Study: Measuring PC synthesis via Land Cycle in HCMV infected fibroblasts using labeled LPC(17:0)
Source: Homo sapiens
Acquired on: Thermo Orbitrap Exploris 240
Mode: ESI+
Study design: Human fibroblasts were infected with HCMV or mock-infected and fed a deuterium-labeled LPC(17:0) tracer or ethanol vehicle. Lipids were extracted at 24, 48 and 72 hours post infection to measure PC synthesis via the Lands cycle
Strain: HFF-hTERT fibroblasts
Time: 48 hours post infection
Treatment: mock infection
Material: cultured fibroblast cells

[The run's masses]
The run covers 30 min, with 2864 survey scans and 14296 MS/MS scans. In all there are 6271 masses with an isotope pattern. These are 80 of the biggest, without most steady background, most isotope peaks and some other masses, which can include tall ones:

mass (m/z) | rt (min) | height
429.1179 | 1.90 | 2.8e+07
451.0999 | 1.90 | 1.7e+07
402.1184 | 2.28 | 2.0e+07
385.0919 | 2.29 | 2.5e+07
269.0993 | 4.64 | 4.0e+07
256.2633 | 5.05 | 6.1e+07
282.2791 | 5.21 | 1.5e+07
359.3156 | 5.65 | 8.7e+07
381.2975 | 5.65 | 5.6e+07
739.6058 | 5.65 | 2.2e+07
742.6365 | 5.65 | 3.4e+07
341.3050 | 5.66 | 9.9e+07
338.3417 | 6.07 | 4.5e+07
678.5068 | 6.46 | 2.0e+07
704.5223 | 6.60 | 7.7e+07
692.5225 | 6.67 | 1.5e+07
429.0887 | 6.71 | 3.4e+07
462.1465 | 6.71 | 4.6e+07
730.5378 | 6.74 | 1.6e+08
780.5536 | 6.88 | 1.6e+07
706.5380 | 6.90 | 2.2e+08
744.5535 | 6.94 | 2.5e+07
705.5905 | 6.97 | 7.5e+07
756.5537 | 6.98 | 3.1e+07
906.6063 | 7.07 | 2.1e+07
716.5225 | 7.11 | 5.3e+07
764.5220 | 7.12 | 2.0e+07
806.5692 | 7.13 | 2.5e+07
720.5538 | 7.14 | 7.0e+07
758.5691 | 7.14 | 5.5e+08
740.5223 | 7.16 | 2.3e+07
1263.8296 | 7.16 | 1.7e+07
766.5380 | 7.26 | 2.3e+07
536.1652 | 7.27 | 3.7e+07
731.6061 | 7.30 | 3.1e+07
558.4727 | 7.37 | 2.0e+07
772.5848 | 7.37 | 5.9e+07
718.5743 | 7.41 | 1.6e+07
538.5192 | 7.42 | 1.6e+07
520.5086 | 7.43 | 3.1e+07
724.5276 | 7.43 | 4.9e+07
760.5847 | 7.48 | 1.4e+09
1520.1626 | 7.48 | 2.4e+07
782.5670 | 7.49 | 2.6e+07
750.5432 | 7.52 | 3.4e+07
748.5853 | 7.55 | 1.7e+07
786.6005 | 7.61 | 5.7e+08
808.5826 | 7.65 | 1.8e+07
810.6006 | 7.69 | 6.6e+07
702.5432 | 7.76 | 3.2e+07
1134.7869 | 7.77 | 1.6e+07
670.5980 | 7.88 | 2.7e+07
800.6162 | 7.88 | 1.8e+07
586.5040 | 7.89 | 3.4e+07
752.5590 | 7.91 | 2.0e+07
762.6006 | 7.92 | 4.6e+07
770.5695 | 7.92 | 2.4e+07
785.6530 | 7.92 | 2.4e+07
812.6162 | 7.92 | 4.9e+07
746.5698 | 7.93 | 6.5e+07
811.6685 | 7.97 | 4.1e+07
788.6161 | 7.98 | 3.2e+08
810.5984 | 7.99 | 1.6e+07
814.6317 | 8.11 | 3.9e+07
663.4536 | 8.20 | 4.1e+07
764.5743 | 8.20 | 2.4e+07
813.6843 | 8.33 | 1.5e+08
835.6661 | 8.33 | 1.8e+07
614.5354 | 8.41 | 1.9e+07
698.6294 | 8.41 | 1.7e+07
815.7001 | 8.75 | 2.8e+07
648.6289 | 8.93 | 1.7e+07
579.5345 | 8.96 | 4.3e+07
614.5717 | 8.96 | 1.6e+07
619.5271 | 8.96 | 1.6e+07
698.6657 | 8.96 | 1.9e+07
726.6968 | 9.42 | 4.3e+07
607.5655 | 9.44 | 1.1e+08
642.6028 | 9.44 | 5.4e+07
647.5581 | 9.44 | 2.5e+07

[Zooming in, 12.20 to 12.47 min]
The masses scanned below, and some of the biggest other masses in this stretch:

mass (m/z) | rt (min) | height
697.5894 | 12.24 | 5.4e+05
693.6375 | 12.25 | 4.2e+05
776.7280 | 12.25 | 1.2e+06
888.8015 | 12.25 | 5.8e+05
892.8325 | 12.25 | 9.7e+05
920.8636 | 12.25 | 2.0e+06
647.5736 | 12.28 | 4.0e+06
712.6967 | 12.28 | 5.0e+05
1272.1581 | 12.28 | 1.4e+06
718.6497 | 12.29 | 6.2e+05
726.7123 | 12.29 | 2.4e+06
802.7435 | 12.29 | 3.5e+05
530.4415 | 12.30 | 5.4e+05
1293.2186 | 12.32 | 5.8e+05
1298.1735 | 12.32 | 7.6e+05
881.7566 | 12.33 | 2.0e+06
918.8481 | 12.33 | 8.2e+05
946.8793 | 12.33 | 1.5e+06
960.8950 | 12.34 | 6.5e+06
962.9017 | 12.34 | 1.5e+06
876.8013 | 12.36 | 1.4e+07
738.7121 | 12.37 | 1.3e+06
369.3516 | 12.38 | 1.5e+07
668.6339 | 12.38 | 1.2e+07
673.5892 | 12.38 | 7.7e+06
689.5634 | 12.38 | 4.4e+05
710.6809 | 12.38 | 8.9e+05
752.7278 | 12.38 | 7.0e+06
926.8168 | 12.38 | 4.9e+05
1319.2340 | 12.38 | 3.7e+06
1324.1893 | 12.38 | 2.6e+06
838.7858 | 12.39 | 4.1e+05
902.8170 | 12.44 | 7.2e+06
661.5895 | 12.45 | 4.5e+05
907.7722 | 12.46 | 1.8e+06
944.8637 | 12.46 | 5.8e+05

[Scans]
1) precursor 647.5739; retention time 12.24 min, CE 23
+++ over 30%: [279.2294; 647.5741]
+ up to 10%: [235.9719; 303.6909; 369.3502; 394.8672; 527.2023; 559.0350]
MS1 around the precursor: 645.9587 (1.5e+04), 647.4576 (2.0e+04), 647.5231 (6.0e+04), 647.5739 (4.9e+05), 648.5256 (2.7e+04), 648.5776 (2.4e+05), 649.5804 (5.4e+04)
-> Tentatively Cholesteryl palmitate, CCCCCCCCCCCCCCCC(=O)OC1CCC2(C)C(=CCC3C2CCC2(C)C(C(C)CCCC(C)C)CCC32)C1 or a related isomer (C43H76O2, [M+Na]+). (p = 0.53).
Peak assignments:
  279.2294 C16H32NaO2+
  647.5741 precursor

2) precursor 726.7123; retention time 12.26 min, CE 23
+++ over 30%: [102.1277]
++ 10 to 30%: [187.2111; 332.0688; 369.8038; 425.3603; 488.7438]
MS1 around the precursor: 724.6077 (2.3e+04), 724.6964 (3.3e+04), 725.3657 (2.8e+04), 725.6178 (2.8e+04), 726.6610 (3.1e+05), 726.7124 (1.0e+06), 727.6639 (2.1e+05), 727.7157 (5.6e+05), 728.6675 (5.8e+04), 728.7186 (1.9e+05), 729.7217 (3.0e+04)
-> Ion formula probably C49H92NO2+. (p = 0.73)

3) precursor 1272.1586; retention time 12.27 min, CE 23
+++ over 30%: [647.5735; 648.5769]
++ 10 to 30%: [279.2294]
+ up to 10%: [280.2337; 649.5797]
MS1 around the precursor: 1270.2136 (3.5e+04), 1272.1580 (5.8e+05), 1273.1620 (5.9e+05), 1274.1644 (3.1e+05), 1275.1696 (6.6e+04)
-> Appears at about the same time as scan 1, and together they fit one molecule, C43H76O2, as [M+Na]+ there and [2M+Na]+ here. That would make the ion C86H152NaO4+.

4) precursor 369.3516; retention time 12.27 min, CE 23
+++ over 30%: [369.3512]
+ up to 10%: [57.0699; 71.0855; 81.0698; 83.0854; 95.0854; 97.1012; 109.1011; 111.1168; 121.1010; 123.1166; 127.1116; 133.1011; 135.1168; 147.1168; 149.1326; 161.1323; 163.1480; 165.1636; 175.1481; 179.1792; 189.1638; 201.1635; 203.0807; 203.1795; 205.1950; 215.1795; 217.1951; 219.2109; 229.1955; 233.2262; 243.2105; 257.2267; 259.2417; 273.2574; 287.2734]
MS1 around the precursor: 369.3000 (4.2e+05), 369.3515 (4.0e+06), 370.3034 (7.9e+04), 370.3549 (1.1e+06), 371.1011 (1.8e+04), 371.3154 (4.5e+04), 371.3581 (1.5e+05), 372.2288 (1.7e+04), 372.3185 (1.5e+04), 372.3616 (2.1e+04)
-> The ion is C27H45+. Possibly formed in the source. (p = 1.00).
Peak assignments:
  57.0699 C4H9+
  71.0855 C5H11+
  81.0698 C6H9+
  83.0854 C6H11+
  95.0854 C7H11+
  97.1012 C7H13+
  109.1011 C8H13+
  111.1168 C8H15+
  121.1010 C9H13+
  123.1166 C9H15+
  133.1011 C10H13+
  135.1168 C10H15+
  147.1168 C11H15+
  149.1326 C11H17+
  161.1323 C12H17+
  163.1480 C12H19+
  165.1636 C12H21+
  175.1481 C13H19+ loss of C14H26
  179.1792 C13H23+ loss of C14H22
  189.1638 C14H21+ loss of C13H24
  201.1635 C15H21+ loss of C12H24
  203.1795 C15H23+ loss of C12H22
  205.1950 C15H25+ loss of C12H20
  215.1795 C16H23+ loss of C11H22
  217.1951 C16H25+ loss of C11H20
  219.2109 C16H27+ loss of C11H18
  229.1955 C17H25+ loss of C10H20
  233.2262 C17H29+ loss of C10H16
  243.2105 C18H27+ loss of C9H18
  257.2267 C19H29+ loss of C8H16
  259.2417 C19H31+ loss of C8H14
  273.2574 C20H33+ loss of C7H12
  287.2734 C21H35+ loss of C6H10
  369.3512 precursor

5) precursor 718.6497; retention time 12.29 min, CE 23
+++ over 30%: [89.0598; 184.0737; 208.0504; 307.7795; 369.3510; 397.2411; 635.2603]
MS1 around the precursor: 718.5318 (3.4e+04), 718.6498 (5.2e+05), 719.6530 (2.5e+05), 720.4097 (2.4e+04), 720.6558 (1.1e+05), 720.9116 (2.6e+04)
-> [M+NH4]+ of CE 22:4, C49H80O2 (rule-based lipid annotation).
Peak assignments:
  369.3510 C27H45+

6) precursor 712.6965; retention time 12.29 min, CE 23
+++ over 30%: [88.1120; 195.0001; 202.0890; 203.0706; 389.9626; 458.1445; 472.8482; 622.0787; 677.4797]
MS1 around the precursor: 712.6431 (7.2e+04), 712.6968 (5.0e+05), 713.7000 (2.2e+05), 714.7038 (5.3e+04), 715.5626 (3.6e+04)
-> Ion formula probably C48H90NO2+. This scan alone may not settle the call. Some main peaks are unassigned, so the spectrum may be mixed.

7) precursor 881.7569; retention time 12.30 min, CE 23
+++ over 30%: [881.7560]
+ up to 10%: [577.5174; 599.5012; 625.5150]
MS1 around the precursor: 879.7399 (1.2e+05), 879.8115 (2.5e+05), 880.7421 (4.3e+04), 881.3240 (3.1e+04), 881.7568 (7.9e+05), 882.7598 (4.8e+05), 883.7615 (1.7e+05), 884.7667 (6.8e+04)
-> Likely formula C55H102O6 ([M+Na]+, ion C55H102NaO6+). (p = 0.96). Likely class: Glycerolipids.
Peak assignments:
  599.5012 C37H68NaO4+
  625.5150 C39H70NaO4+
  881.7560 precursor

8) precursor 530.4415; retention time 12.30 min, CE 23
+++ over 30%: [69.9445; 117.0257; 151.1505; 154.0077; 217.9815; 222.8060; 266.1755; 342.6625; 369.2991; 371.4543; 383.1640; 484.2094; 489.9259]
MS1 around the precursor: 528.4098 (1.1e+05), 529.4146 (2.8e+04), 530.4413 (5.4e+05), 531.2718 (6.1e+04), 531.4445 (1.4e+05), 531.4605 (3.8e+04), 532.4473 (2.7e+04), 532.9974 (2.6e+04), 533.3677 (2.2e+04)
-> Ion formula probably C30H60NO6+. Some main peaks are unassigned, so the spectrum may be mixed.

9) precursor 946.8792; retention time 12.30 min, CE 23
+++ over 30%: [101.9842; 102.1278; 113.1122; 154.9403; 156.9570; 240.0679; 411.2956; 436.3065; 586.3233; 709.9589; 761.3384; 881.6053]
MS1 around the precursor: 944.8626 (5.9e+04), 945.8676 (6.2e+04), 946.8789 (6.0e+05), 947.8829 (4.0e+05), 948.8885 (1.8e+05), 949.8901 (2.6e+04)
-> Ion formula probably C60H116NO6+. Some main peaks are unassigned, so the spectrum may be mixed.

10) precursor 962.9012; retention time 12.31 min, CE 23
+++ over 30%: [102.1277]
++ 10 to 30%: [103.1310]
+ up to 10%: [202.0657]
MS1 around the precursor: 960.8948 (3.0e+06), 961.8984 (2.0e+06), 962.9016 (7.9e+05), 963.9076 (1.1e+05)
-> Ion formula probably C61H118NO6+. The selected precursor is its M+2 isotope peak. (p = 0.69)

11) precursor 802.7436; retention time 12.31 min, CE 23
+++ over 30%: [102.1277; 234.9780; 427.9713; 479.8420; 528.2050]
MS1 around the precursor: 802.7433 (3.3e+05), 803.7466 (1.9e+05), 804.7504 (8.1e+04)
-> Ion formula probably C55H96NO2+. Some main peaks are unassigned, so the spectrum may be mixed.

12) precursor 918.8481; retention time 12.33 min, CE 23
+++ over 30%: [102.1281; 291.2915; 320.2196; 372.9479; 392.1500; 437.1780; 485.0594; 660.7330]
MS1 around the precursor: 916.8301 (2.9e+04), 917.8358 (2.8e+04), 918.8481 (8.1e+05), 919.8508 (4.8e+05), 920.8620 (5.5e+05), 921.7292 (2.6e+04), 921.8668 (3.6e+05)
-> The ion is C58H112NO6+.

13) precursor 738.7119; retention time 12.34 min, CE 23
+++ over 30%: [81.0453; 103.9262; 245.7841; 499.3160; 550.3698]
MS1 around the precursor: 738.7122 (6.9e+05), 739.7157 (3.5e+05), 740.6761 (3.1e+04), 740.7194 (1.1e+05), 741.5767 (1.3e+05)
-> Ion formula probably C50H92NO2+. This scan alone may not settle the call. Some main peaks are unassigned, so the spectrum may be mixed.

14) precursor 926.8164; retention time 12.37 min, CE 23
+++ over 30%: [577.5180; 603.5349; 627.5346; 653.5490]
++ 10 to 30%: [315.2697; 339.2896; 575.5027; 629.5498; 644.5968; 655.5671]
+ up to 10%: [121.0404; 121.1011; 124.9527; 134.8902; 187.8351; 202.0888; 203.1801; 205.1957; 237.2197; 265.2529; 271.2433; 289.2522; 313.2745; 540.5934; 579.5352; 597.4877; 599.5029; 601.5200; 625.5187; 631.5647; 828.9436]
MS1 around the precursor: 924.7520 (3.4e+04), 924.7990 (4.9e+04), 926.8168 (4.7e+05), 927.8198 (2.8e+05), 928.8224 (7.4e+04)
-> triacylglycerol; TG 56:5; C59H104O6; [M+NH4]+.
Peak assignments:
  121.1011 C9H13+
  203.1801 C15H23+
  205.1957 C15H25+
  265.2529 C18H33O+
  289.2522 C20H33O+
  313.2745 C19H37O3+
  339.2896 C21H39O3+
  575.5027 C37H67O4+
  577.5180 C37H69O4+
  579.5352 C37H71O4+
  597.4877 C39H65O4+
  599.5029 C39H67O4+
  601.5200 C39H69O4+
  603.5349 C39H71O4+
  625.5187 C41H69O4+
  627.5346 C41H71O4+
  629.5498 C41H73O4+
  631.5647 C41H75O4+
  644.5968 C42H78NO3+
  653.5490 C43H73O4+
  655.5671 C43H75O4+

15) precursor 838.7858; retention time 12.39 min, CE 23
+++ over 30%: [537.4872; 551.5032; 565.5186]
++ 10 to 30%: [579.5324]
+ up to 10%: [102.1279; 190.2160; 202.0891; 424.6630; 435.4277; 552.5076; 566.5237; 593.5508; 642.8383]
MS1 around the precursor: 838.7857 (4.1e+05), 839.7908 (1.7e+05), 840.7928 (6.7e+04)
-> Level 3: TG 49:0 | C52H100O6 | [M+NH4]+.
Peak assignments:
  537.4872 C34H65O4+
  551.5032 C35H67O4+
  565.5186 C36H69O4+
  593.5508 C38H73O4+

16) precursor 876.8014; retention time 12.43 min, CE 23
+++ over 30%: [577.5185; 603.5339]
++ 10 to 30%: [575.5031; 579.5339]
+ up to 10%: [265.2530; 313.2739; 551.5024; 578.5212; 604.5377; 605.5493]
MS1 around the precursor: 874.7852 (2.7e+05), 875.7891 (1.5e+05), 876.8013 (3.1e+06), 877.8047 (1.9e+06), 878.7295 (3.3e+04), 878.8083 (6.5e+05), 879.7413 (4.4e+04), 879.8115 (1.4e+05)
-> Elutes with scan 7, and the two masses fit one molecule, C55H102O6, as [M+Na]+ there and [M+NH4]+ here. Level 3: TG 52:2 | C55H102O6 | [M+NH4]+.
Peak assignments:
  575.5031 C37H67O4+
  577.5185 C37H69O4+
  579.5339 C37H71O4+
  603.5339 C39H71O4+
  605.5493 C39H73O4+

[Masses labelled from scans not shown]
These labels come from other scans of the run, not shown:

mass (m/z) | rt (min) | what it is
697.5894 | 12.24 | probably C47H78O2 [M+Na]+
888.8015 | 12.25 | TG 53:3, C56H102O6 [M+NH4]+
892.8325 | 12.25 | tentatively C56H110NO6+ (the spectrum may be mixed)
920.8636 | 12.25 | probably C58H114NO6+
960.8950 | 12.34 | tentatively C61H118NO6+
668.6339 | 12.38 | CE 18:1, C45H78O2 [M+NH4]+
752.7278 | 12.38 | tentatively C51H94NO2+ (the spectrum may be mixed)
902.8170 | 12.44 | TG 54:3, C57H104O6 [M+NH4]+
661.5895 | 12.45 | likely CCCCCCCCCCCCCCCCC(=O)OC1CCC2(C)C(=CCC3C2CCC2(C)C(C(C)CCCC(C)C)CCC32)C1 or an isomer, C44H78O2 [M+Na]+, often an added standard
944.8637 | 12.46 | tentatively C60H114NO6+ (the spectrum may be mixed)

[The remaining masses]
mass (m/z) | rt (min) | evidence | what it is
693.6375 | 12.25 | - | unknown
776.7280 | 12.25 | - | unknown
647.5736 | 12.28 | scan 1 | tentatively Cholesteryl palmitate or an isomer, C43H76O2 [M+Na]+
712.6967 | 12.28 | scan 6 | tentatively C48H90NO2+ (the spectrum may be mixed)
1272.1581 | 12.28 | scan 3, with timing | probably [2M+Na]+ of the molecule that gives 647.5736 (tentatively Cholesteryl palmitate or an isomer)
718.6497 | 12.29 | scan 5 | CE 22:4, C49H80O2 [M+NH4]+
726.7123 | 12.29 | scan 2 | tentatively C49H92NO2+
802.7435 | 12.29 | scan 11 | tentatively C55H96NO2+ (the spectrum may be mixed)
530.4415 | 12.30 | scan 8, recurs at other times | tentatively C30H60NO6+ (the spectrum may be mixed) (perhaps background, or a peak's tail)
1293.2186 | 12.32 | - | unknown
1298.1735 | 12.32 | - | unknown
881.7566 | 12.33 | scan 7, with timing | probably [M+Na]+ of the molecule that gives 876.8013 (TG 52:2)
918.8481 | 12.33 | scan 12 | probably C58H112NO6+
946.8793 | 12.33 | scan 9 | tentatively C60H116NO6+ (the spectrum may be mixed)
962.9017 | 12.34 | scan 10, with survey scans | probably an isotope peak of 960.8950
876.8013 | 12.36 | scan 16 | TG 52:2, C55H102O6 [M+NH4]+
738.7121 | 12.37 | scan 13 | tentatively C50H92NO2+ (the spectrum may be mixed)
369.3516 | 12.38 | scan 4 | C27H45+
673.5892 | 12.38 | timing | probably [M+Na]+ of the molecule that gives 668.6339 (CE 18:1)
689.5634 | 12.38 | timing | probably [M+K]+ of the molecule that gives 668.6339 (CE 18:1)
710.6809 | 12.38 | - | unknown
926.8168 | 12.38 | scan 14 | TG 56:5, C59H104O6 [M+NH4]+
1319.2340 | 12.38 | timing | probably [2M+NH4]+ of the molecule that gives 668.6339 (CE 18:1)
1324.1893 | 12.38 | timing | probably [2M+Na]+ of the molecule that gives 668.6339 (CE 18:1)
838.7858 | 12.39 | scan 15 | TG 49:0, C52H100O6 [M+NH4]+
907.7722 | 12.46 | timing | probably [M+Na]+ of the molecule that gives 902.8170 (TG 54:3)

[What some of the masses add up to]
- At 12.28 min, 2 masses probably come from one molecule, tentatively Cholesteryl palmitate or an isomer (C43H76O2): 647.5736 [M+Na]+ and 1272.1581 [2M+Na]+.
- At 12.36 min, 2 masses probably come from one molecule, TG 52:2 (C55H102O6): 876.8013 [M+NH4]+ and 881.7566 [M+Na]+.
- At 12.38 min, 5 masses probably come from one molecule, CE 18:1 (C45H78O2): 668.6339 [M+NH4]+, 673.5892 [M+Na]+, 689.5634 [M+K]+, 1324.1893 [2M+Na]+ and 1319.2340 [2M+NH4]+.
- At 12.44 min, 2 masses probably come from one molecule, TG 54:3 (C57H104O6): 902.8170 [M+NH4]+ and 907.7722 [M+Na]+.